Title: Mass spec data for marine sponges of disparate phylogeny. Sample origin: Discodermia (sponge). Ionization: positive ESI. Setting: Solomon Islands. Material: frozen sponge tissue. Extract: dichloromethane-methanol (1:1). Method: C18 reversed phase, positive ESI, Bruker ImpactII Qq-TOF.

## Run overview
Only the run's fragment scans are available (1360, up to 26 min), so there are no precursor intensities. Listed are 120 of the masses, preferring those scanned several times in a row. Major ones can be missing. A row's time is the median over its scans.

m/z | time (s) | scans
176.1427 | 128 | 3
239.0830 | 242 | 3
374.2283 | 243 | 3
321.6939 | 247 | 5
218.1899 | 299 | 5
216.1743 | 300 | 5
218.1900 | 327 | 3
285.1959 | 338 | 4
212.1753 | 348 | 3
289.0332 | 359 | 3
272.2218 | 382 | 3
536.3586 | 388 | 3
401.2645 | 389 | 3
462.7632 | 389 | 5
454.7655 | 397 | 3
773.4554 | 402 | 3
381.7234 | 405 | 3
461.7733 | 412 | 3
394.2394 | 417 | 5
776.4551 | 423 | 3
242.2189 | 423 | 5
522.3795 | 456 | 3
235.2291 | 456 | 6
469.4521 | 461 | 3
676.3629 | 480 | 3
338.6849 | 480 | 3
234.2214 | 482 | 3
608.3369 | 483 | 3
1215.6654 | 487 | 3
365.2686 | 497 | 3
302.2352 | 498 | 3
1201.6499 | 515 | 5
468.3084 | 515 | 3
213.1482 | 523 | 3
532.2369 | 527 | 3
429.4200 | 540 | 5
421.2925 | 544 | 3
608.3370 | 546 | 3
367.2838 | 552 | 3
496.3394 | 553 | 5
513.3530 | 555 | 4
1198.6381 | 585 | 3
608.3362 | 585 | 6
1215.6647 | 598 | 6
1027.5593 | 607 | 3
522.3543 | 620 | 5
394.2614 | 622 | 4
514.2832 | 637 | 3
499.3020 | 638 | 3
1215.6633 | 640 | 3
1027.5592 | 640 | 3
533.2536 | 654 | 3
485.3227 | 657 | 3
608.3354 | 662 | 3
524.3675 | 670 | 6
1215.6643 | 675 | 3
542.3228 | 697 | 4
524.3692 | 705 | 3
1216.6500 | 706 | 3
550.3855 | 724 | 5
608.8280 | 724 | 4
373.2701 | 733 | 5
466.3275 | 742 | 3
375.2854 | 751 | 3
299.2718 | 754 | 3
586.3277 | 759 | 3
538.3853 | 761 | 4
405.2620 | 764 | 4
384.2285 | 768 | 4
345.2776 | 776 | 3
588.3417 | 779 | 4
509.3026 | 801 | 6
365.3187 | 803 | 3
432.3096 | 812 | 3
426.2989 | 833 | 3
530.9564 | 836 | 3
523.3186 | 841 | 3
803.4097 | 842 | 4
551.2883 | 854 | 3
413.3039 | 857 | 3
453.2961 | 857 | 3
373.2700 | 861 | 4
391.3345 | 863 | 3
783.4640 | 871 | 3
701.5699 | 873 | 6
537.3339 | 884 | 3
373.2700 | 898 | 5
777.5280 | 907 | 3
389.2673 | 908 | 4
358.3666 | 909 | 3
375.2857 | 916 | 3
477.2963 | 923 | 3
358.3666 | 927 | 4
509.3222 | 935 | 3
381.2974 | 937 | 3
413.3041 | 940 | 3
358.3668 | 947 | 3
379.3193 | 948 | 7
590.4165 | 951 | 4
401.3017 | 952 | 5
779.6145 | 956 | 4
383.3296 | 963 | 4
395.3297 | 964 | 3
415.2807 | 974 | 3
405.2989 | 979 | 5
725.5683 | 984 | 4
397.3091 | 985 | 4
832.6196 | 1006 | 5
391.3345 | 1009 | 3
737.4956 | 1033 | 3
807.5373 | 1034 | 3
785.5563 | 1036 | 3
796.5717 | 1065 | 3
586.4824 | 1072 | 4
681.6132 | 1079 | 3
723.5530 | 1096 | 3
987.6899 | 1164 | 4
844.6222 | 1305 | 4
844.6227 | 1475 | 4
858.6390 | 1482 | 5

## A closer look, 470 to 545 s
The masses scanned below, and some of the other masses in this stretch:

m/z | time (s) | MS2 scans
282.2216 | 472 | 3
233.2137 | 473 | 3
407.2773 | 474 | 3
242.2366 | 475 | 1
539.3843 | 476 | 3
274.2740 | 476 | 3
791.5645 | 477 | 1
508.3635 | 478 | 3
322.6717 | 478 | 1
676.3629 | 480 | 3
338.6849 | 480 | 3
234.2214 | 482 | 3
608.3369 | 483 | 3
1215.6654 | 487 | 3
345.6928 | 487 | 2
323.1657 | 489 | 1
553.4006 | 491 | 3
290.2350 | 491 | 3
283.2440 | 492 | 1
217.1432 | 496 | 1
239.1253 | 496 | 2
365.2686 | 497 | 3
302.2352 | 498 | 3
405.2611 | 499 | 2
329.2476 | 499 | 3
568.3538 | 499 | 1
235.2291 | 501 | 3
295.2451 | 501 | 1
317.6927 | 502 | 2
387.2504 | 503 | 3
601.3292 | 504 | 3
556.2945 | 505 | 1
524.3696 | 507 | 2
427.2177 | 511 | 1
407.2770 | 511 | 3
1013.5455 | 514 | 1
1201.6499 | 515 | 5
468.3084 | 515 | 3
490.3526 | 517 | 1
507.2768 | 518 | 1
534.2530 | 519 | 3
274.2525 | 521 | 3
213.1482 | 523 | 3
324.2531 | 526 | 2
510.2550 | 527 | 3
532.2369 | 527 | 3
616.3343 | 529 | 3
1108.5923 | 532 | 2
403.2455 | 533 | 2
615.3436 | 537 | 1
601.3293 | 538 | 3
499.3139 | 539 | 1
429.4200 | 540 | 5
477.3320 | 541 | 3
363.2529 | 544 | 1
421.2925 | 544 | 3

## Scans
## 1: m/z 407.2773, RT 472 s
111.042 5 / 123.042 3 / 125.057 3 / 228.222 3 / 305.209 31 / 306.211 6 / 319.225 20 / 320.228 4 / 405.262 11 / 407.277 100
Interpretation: Ion C22H40NaO5+, likely [M+Na]+ of C22H40O5; structure open. (p = 0.95).
Peaks:
- m/z 111.042 C4H8NaO2+
- m/z 123.042 C5H8NaO2+
- m/z 125.057 C5H10NaO2+
- m/z 407.277 C22H40NaO5+ (precursor)

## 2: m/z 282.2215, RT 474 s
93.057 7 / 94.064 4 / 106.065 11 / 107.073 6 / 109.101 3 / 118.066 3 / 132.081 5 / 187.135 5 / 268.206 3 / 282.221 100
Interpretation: Ion C20H28N+, likely [M+H]+ of C20H27N; structure open. (p = 0.94). Class: Pyridines and derivatives.
Peaks:
- m/z 93.057 C6H7N+•
- m/z 94.064 C6H8N+
- m/z 106.065 C7H8N+
- m/z 107.073 C7H9N+•
- m/z 109.101 C8H13+
- m/z 132.081 C9H10N+
- m/z 187.135 C13H17N+•
- m/z 268.206 C19H26N+
- m/z 282.221 C20H28N+ (precursor)

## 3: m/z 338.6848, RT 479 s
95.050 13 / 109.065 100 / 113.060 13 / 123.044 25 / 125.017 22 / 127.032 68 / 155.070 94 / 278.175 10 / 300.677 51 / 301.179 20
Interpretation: Small ions: 123.044 C7H7O2+, 113.060 C6H9O2+, 109.065 C7H9O+, 95.050 C6H7O+.

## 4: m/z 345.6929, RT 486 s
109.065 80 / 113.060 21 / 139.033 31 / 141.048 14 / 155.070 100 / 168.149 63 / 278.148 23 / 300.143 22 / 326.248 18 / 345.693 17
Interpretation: Small ions: 113.060 C6H9O2+, 109.065 C7H9O+.

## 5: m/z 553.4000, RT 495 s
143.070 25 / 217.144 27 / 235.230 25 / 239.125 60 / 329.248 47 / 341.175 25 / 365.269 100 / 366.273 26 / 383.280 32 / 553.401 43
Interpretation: Tentative composition C34H53N2O4+. This scan alone may not settle the call. (p = 0.70).
Structure candidates for C34H52N2O4 [M+H]+, most likely first:
- CCCCCCOc1ccc(C(CCCCCCCCC(=NO)c2ccc(OCCCCCC)cc2)=NO)cc1 (0.21)
- not listed (0.79)
Peaks:
- m/z 143.070 C7H11O3+
- m/z 217.144 C11H21O4+
- m/z 239.125 C13H19O4+
- m/z 329.248 C22H33O2+
- m/z 341.175 C21H25O4+
- m/z 365.269 C22H37O4+
- m/z 383.280 C25H37NO2+•
- m/z 553.401 C34H53N2O4+ (precursor)

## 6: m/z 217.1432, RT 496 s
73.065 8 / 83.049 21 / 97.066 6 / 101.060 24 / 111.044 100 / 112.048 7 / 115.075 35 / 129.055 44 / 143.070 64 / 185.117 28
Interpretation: [M+H]+ of C11H20O4; best candidate, uncertain: 6-O-butyl 1-O-methyl hexanedioate, CCCCOC(=O)CCCCC(=O)OC. (p = 0.57). Class: Fatty Acyls.
Structure candidates for C11H20O4 [M+H]+, most likely first:
- 6-O-butyl 1-O-methyl hexanedioate, CCCCOC(=O)CCCCC(=O)OC (0.57)
- not listed (0.43)
Peaks:
- m/z 73.065 C4H9O+
- m/z 83.049 C5H7O+
- m/z 101.060 C5H9O2+
- m/z 111.044 C6H7O2+
- m/z 115.075 C6H11O2+
- m/z 129.055 C6H9O3+
- m/z 143.070 C7H11O3+
- m/z 185.117 C10H17O3+

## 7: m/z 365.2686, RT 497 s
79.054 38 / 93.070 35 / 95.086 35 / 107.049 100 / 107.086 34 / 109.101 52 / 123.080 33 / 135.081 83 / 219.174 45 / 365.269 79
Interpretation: Ion formula C22H37O4+; adduct and structure open. (p = 1.00).
Peaks:
- m/z 79.054 C6H7+
- m/z 93.070 C7H9+
- m/z 95.086 C7H11+
- m/z 107.049 C7H7O+
- m/z 107.086 C8H11+
- m/z 109.101 C8H13+
- m/z 123.080 C8H11O+
- m/z 135.081 C9H11O+
- m/z 219.174 C15H23O+
- m/z 365.269 C22H37O4+ (precursor)

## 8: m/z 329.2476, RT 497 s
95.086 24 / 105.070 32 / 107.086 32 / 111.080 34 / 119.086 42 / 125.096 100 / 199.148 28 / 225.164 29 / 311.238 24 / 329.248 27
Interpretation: Ion formula C22H33O2+; adduct and structure open. (p = 1.00). Class: Steroids and steroid derivatives.
Peaks:
- m/z 95.086 C7H11+
- m/z 105.070 C8H9+
- m/z 107.086 C8H11+
- m/z 111.080 C7H11O+
- m/z 119.086 C9H11+
- m/z 125.096 C8H13O+
- m/z 199.148 C15H19+
- m/z 225.164 C17H21+
- m/z 329.248 C22H33O2+ (precursor)

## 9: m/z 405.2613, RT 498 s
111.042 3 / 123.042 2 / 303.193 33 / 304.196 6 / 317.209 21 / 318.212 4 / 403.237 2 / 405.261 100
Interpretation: Ion C22H38NaO5+, likely [M+Na]+ of C22H38O5; structure open. (p = 0.97).
Structure candidates for C22H38O5 [M+Na]+, most likely first:
- CC(C)C(CC=C1C(=O)OC(CO)(COC(=O)C(C)(C)C)C1(C)C)C(C)C (0.13)
- CC(C)CC(CC=C1CC(CO)(COC(=O)C(C)(C)C)OC1=O)CC(C)C (0.12)
- [4-(4-pentanoyloxycyclohexyl)oxycyclohexyl] pentanoate, CCCCC(=O)OC1CCC(OC2CCC(OC(=O)CCCC)CC2)CC1 (0.05)
- not listed (0.70)
Peaks:
- m/z 111.042 C4H8NaO2+
- m/z 123.042 C5H8NaO2+
- m/z 405.261 C22H38NaO5+ (precursor)

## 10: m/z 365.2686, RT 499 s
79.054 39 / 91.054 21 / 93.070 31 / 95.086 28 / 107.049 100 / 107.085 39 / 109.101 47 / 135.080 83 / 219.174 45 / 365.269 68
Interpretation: Ion formula C22H37O4+; adduct and structure open. (p = 1.00).
Peaks:
- m/z 79.054 C6H7+
- m/z 91.054 C7H7+
- m/z 93.070 C7H9+
- m/z 95.086 C7H11+
- m/z 107.049 C7H7O+
- m/z 107.085 C8H11+
- m/z 109.101 C8H13+
- m/z 135.080 C9H11O+
- m/z 219.174 C15H23O+
- m/z 365.269 C22H37O4+ (precursor)

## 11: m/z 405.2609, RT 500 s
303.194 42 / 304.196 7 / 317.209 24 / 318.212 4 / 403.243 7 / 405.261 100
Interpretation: Ion C22H38NaO5+, likely [M+Na]+ of C22H38O5; structure open. (p = 0.97).
Structure candidates for C22H38O5 [M+Na]+, most likely first:
- CC(C)C(CC=C1C(=O)OC(CO)(COC(=O)C(C)(C)C)C1(C)C)C(C)C (0.13)
- CC(C)CC(CC=C1CC(CO)(COC(=O)C(C)(C)C)OC1=O)CC(C)C (0.12)
- [4-(4-pentanoyloxycyclohexyl)oxycyclohexyl] pentanoate, CCCCC(=O)OC1CCC(OC2CCC(OC(=O)CCCC)CC2)CC1 (0.05)
- not listed (0.70)

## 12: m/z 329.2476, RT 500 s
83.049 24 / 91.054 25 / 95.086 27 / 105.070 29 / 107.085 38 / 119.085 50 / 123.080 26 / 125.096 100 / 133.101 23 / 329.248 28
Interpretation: Ion C22H33O2+, likely [M+H]+ of C22H32O2; structure open. (p = 0.75). Class: Steroids and steroid derivatives.
Structure candidates for C22H32O2 [M+H]+, most likely first:
- CC1(C)C(=O)CCC2(C)C1=CCC1(C)C3CCC(=O)C3(C)CCC21 (0.13)
- not listed (0.87)
Peaks:
- m/z 83.049 C5H7O+
- m/z 91.054 C7H7+
- m/z 95.086 C7H11+
- m/z 105.070 C8H9+
- m/z 107.085 C8H11+
- m/z 119.085 C9H11+
- m/z 123.080 C8H11O+
- m/z 125.096 C8H13O+
- m/z 133.101 C10H13+
- m/z 329.248 C22H33O2+ (precursor)

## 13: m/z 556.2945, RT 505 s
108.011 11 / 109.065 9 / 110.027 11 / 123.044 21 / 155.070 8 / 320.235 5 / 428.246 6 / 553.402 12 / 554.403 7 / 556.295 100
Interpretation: Small ions: 123.044 C7H7O2+, 109.065 C7H9O+.

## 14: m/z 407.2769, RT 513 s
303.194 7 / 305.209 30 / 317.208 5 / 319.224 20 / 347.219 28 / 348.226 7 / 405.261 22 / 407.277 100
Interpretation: Tentative formulas, best first: C24H39O5+ 0.63. If right, neutral C24H38O5, [M+H]+. Under C24H39O5+: peaks explained: 347.219 C21H31O4+, 319.224 C20H31O3+, 317.208 C20H29O3+, 305.209 C19H29O3+, 303.194 C19H27O3+.

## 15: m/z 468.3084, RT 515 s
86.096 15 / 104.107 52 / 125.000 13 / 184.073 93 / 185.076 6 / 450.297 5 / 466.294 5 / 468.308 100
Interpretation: Level 3: LPC 14:0 | C22H46NO7P | [M+H]+.
Peaks:
- m/z 86.096 C5H12N+
- m/z 104.107 C5H14NO+
- m/z 125.000 C2H6O4P+
- m/z 184.073 C5H15NO4P+
- m/z 450.297 C22H45NO6P+
- m/z 468.308 C22H47NO7P+ (precursor)

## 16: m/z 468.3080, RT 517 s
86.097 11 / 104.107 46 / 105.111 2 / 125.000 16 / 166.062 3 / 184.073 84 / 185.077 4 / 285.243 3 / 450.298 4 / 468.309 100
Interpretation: LPC 14:0, C22H46NO7P, [M+H]+; lysophosphatidylcholine by its class-specific fragments. Branching and the place of the chain on the backbone are not determined.
Peaks:
- m/z 86.097 C5H12N+
- m/z 104.107 C5H14NO+
- m/z 125.000 C2H6O4P+
- m/z 166.062 C5H13NO3P+
- m/z 184.073 C5H15NO4P+
- m/z 450.298 C22H45NO6P+
- m/z 468.309 C22H47NO7P+ (precursor)

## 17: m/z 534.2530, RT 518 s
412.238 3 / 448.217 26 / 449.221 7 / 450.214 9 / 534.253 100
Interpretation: Tentative composition C24H40NO12+. This ion alone may not settle the call. (p = 0.63).
Peaks:
- m/z 448.217 C20H34NO10+
- m/z 534.253 C24H40NO12+ (precursor)

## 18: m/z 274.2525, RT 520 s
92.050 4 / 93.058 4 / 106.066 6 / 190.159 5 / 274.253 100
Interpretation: Ion C19H32N+, likely [M+H]+ of C19H31N; structure open. (p = 0.86). Class: Pyridines and derivatives.
Structure candidates for C19H31N [M+H]+, most likely first:
- CCCCCC=CCCCCCCCc1cccnc1 (in silico) (0.13)
- not listed (0.87)
Peaks:
- m/z 92.050 C6H6N+
- m/z 93.058 C6H7N+•
- m/z 106.066 C7H8N+
- m/z 190.159 C13H20N+
- m/z 274.253 C19H32N+ (precursor)

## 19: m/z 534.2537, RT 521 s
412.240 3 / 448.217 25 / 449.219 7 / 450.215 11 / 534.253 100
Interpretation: Tentative composition C24H40NO12+. This ion alone may not settle the call. (p = 0.59).
Peaks:
- m/z 448.217 C20H34NO10+
- m/z 534.253 C24H40NO12+ (precursor)

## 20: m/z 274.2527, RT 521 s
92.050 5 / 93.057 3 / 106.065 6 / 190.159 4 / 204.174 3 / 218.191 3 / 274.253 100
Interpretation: Ion C19H32N+, likely [M+H]+ of C19H31N; structure open. (p = 0.87). Class: Pyridines and derivatives.
Structure candidates for C19H31N [M+H]+, most likely first:
- CCCCCC=CCCCCCCCc1cccnc1 (in silico) (0.13)
- not listed (0.87)
Peaks:
- m/z 92.050 C6H6N+
- m/z 93.057 C6H7N+•
- m/z 106.065 C7H8N+
- m/z 190.159 C13H20N+
- m/z 204.174 C14H22N+
- m/z 274.253 C19H32N+ (precursor)

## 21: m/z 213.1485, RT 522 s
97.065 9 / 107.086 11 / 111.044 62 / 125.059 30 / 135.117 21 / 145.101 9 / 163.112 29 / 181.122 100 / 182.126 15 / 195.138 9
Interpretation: Ion formula C12H21O3+; adduct and structure open. (p = 1.00).
Peaks:
- m/z 97.065 C6H9O+
- m/z 107.086 C8H11+
- m/z 111.044 C6H7O2+
- m/z 125.059 C7H9O2+
- m/z 135.117 C10H15+
- m/z 145.101 C11H13+
- m/z 163.112 C11H15O+
- m/z 181.122 C11H17O2+
- m/z 195.138 C12H19O2+

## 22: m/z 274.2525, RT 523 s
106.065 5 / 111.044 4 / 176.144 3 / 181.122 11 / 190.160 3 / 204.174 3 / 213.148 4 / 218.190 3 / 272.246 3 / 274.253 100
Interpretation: Ion C19H32N+, likely [M+H]+ of C19H31N; structure open.

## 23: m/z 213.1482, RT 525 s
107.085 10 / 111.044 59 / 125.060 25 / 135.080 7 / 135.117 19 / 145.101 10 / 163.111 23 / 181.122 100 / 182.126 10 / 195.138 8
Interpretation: Ion formula C12H21O3+; adduct and structure open. (p = 1.00).
Peaks:
- m/z 107.085 C8H11+
- m/z 111.044 C6H7O2+
- m/z 125.060 C7H9O2+
- m/z 135.080 C9H11O+
- m/z 135.117 C10H15+
- m/z 145.101 C11H13+
- m/z 163.111 C11H15O+
- m/z 181.122 C11H17O2+
- m/z 195.138 C12H19O2+

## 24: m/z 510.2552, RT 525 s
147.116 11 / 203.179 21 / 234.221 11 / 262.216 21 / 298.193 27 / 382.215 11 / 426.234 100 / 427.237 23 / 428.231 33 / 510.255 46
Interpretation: Small ions: 147.116 C11H15+.

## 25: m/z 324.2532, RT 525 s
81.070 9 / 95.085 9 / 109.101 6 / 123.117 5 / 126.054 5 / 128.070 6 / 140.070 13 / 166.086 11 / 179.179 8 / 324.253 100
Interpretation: Ion C19H34NO3+, likely [M+H]+ of C19H33NO3; structure open. (p = 0.92).
Structure candidates for C19H33NO3 [M+H]+, most likely first:
- Melophlin O, CCC(C)CCCCCCCCC(O)=C1C(=O)C(C)N(C)C1=O (0.15)
- Melophlin N, CC(C)CCCCCCCCCC(O)=C1C(=O)C(C)N(C)C1=O (0.12)
- Melophlin C, CCCCCCCC(C)CCCC(O)=C1C(=O)C(C)N(C)C1=O (0.09)
- melophlin B, CCCCCCCCC(C)CCC(O)=C1C(=O)C(C)N(C)C1=O (0.06)
- not listed (0.58)
Peaks:
- m/z 81.070 C6H9+
- m/z 95.085 C7H11+
- m/z 109.101 C8H13+
- m/z 123.117 C9H15+
- m/z 126.054 C6H8NO2+
- m/z 128.070 C6H10NO2+
- m/z 140.070 C7H10NO2+
- m/z 166.086 C9H12NO2+
- m/z 179.179 C13H23+
- m/z 324.253 C19H34NO3+ (precursor)

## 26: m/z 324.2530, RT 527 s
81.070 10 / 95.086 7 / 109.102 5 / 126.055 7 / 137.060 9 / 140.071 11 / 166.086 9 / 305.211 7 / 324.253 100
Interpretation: Ion C19H34NO3+, likely [M+H]+ of C19H33NO3; structure open. (p = 0.73).
Peaks:
- m/z 81.070 C6H9+
- m/z 95.086 C7H11+
- m/z 109.102 C8H13+
- m/z 126.055 C6H8NO2+
- m/z 137.060 C8H9O2+
- m/z 140.071 C7H10NO2+
- m/z 166.086 C9H12NO2+
- m/z 324.253 C19H34NO3+ (precursor)

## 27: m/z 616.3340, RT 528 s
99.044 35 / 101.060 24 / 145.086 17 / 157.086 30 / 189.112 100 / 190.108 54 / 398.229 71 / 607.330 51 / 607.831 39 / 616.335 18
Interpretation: Small ions: 157.086 C8H13O3+, 145.086 C7H13O3+, 101.060 C5H9O2+.

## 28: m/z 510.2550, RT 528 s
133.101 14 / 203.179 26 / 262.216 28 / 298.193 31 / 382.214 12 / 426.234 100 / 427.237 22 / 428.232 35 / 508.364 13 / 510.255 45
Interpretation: Small ions: 133.101 C10H13+.

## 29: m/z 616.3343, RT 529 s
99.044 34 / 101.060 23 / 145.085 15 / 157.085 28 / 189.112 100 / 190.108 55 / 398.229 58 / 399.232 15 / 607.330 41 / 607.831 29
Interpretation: Small ions: 101.060 C5H9O2+, 99.044 C5H7O2+.

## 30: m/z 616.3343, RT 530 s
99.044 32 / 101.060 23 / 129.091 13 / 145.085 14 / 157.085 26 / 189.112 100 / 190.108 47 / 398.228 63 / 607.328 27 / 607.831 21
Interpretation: Small ions: 101.060 C5H9O2+, 99.044 C5H7O2+.

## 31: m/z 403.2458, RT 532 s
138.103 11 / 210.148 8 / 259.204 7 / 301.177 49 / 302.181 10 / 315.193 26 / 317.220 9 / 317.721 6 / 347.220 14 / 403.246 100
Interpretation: Tentative composition C22H36NaO5+. (p = 0.51).
Peaks:
- m/z 259.204 C18H27O+
- m/z 403.246 C22H36NaO5+ (precursor)

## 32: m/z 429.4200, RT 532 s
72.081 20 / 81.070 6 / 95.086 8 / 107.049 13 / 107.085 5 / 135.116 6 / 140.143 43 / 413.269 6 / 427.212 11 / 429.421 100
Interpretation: [M+H]+ of C29H52N2; a weak lead is CC(C)=CCNCCCCN(CC=C(C)C)CC1C(C)=CCC2C(C)(C)CCCC12C or something close to it. (p = 0.52).
Structure candidates for C29H52N2 [M+H]+, most likely first:
- CC(C)=CCNCCCCN(CC=C(C)C)CC1C(C)=CCC2C(C)(C)CCCC12C (0.41)
- not listed (0.59)
Peaks:
- m/z 72.081 C4H10N+
- m/z 81.070 C6H9+
- m/z 95.086 C7H11+
- m/z 107.085 C8H11+
- m/z 135.116 C10H15+
- m/z 140.143 C9H18N+
- m/z 429.421 C29H53N2+ (precursor)

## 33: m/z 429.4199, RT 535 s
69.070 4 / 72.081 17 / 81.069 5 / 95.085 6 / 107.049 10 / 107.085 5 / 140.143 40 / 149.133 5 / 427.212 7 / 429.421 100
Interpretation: [M+H]+ of C29H52N2; a weak lead is CC(C)=CCNCCCCN(CC=C(C)C)CC1C(C)=CCC2C(C)(C)CCCC12C or something close to it. (p = 0.53).
Structure candidates for C29H52N2 [M+H]+, most likely first:
- CC(C)=CCNCCCCN(CC=C(C)C)CC1C(C)=CCC2C(C)(C)CCCC12C (0.41)
- not listed (0.59)
Peaks:
- m/z 69.070 C5H9+
- m/z 72.081 C4H10N+
- m/z 81.069 C6H9+
- m/z 95.085 C7H11+
- m/z 107.085 C8H11+
- m/z 140.143 C9H18N+
- m/z 429.421 C29H53N2+ (precursor)

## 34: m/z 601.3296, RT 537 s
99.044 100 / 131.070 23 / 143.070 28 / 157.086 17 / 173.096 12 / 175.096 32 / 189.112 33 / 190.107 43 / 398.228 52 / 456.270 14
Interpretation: Small ions: 157.086 C8H13O3+, 143.070 C7H11O3+, 99.044 C5H7O2+.

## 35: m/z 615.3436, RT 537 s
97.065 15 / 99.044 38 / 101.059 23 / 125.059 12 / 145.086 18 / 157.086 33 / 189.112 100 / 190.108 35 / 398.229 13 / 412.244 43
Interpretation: Small ions: 157.086 C8H13O3+, 145.086 C7H13O3+, 99.044 C5H7O2+.

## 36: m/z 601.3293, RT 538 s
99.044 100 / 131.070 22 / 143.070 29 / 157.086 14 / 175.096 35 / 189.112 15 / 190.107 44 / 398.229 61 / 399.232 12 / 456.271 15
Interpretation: Small ions: 157.086 C8H13O3+, 143.070 C7H11O3+.

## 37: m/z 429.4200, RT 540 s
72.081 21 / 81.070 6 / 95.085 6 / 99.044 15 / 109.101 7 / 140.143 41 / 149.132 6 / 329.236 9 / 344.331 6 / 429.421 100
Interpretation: [M+H]+ of C29H52N2; a weak lead is CC(C)=CCNCCCCN(CC=C(C)C)CC1C(C)=CCC2C(C)(C)CCCC12C or something close to it. (p = 0.52).
Structure candidates for C29H52N2 [M+H]+, most likely first:
- CC(C)=CCNCCCCN(CC=C(C)C)CC1C(C)=CCC2C(C)(C)CCCC12C (0.41)
- not listed (0.59)
Peaks:
- m/z 72.081 C4H10N+
- m/z 81.070 C6H9+
- m/z 95.085 C7H11+
- m/z 109.101 C8H13+
- m/z 140.143 C9H18N+
- m/z 149.132 C11H17+
- m/z 344.331 C24H42N+
- m/z 429.421 C29H53N2+ (precursor)

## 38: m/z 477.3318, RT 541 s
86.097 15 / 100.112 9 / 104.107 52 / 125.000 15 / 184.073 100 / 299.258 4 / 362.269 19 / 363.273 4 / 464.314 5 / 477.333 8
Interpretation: Small ions: 104.107 C5H14NO+, 100.112 C6H14N+, 86.097 C5H12N+. Often a marker: 104.107 (choline); isomers are possible.

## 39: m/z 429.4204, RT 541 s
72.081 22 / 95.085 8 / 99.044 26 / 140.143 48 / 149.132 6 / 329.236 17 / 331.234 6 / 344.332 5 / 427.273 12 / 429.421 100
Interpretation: [M+H]+ of C29H52N2; a weak lead is CC(C)=CCNCCCCN(CC=C(C)C)CC1C(C)=CCC2C(C)(C)CCCC12C or something close to it. (p = 0.52).
Structure candidates for C29H52N2 [M+H]+, most likely first:
- CC(C)=CCNCCCCN(CC=C(C)C)CC1C(C)=CCC2C(C)(C)CCCC12C (0.39)
- not listed (0.61)
Peaks:
- m/z 72.081 C4H10N+
- m/z 95.085 C7H11+
- m/z 140.143 C9H18N+
- m/z 149.132 C11H17+
- m/z 344.332 C24H42N+
- m/z 429.421 C29H53N2+ (precursor)

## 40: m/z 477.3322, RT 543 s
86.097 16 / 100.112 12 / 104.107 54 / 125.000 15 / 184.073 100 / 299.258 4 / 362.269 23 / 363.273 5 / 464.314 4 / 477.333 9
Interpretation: Small ions: 104.107 C5H14NO+, 100.112 C6H14N+, 86.097 C5H12N+. Often a marker: 104.107 (choline); isomers are possible.

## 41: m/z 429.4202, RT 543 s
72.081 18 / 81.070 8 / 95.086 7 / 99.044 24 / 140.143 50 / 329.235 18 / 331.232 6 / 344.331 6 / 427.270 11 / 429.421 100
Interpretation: [M+H]+ of C29H52N2; a weak lead is CC(C)=CCNCCCCN(CC=C(C)C)CC1C(C)=CCC2C(C)(C)CCCC12C or something close to it. (p = 0.52).
Structure candidates for C29H52N2 [M+H]+, most likely first:
- CC(C)=CCNCCCCN(CC=C(C)C)CC1C(C)=CCC2C(C)(C)CCCC12C (0.39)
- not listed (0.61)
Peaks:
- m/z 72.081 C4H10N+
- m/z 81.070 C6H9+
- m/z 95.086 C7H11+
- m/z 140.143 C9H18N+
- m/z 344.331 C24H42N+
- m/z 429.421 C29H53N2+ (precursor)

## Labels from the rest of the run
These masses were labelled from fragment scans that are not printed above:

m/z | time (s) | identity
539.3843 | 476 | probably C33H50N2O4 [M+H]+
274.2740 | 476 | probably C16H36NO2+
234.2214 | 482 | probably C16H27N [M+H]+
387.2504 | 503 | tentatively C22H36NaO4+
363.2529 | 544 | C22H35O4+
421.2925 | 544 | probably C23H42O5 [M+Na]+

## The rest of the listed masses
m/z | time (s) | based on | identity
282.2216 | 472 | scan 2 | probably C20H27N [M+H]+
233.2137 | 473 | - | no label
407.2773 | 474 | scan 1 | probably C22H40O5 [M+Na]+
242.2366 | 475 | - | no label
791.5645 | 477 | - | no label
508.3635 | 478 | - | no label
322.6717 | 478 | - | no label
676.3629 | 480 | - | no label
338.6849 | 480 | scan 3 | no label
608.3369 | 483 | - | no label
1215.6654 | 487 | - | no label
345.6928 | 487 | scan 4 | no label
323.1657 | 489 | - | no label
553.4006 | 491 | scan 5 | tentatively C34H53N2O4+
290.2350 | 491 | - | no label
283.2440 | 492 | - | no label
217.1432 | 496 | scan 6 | tentatively 6-O-butyl 1-O-methyl hexanedioate, C11H20O4 [M+H]+
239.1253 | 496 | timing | probably [M+Na]+ of the molecule that gives 217.1432 (tentatively 6-O-butyl 1-O-methyl hexanedioate)
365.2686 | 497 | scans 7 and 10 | C22H37O4+
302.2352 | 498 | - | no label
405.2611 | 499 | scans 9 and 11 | probably C22H38O5 [M+Na]+
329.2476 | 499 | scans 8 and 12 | probably C22H32O2 [M+H]+
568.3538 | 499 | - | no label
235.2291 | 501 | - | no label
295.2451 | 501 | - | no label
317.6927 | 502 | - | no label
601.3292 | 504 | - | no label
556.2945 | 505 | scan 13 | no label
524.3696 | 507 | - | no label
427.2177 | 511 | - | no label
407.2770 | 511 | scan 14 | no label
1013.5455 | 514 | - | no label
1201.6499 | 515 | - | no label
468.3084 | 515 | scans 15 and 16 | LPC 14:0, C22H46NO7P [M+H]+
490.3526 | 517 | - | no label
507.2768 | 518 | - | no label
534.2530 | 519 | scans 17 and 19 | tentatively C24H40NO12+
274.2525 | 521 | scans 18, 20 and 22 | probably C19H31N [M+H]+
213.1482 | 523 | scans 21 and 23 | C12H21O3+
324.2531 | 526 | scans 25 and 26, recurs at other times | probably C19H33NO3 [M+H]+ (perhaps background, or a peak's tail)
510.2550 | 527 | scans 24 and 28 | no label
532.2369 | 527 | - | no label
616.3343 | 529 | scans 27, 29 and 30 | no label
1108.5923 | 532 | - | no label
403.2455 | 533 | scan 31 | tentatively C22H36NaO5+
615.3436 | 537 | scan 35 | no label
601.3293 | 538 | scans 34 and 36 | no label
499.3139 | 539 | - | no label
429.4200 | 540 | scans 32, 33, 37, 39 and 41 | tentatively CC(C)=CCNCCCCN(CC=C(C)C)CC1C(C)=CCC2C(C)(C)CCCC12C or an isomer, C29H52N2 [M+H]+
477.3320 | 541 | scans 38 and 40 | no label

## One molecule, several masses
- At 496 s, 2 masses probably come from one molecule, tentatively 6-O-butyl 1-O-methyl hexanedioate (C11H20O4): 217.1432 [M+H]+ and 239.1253 [M+Na]+.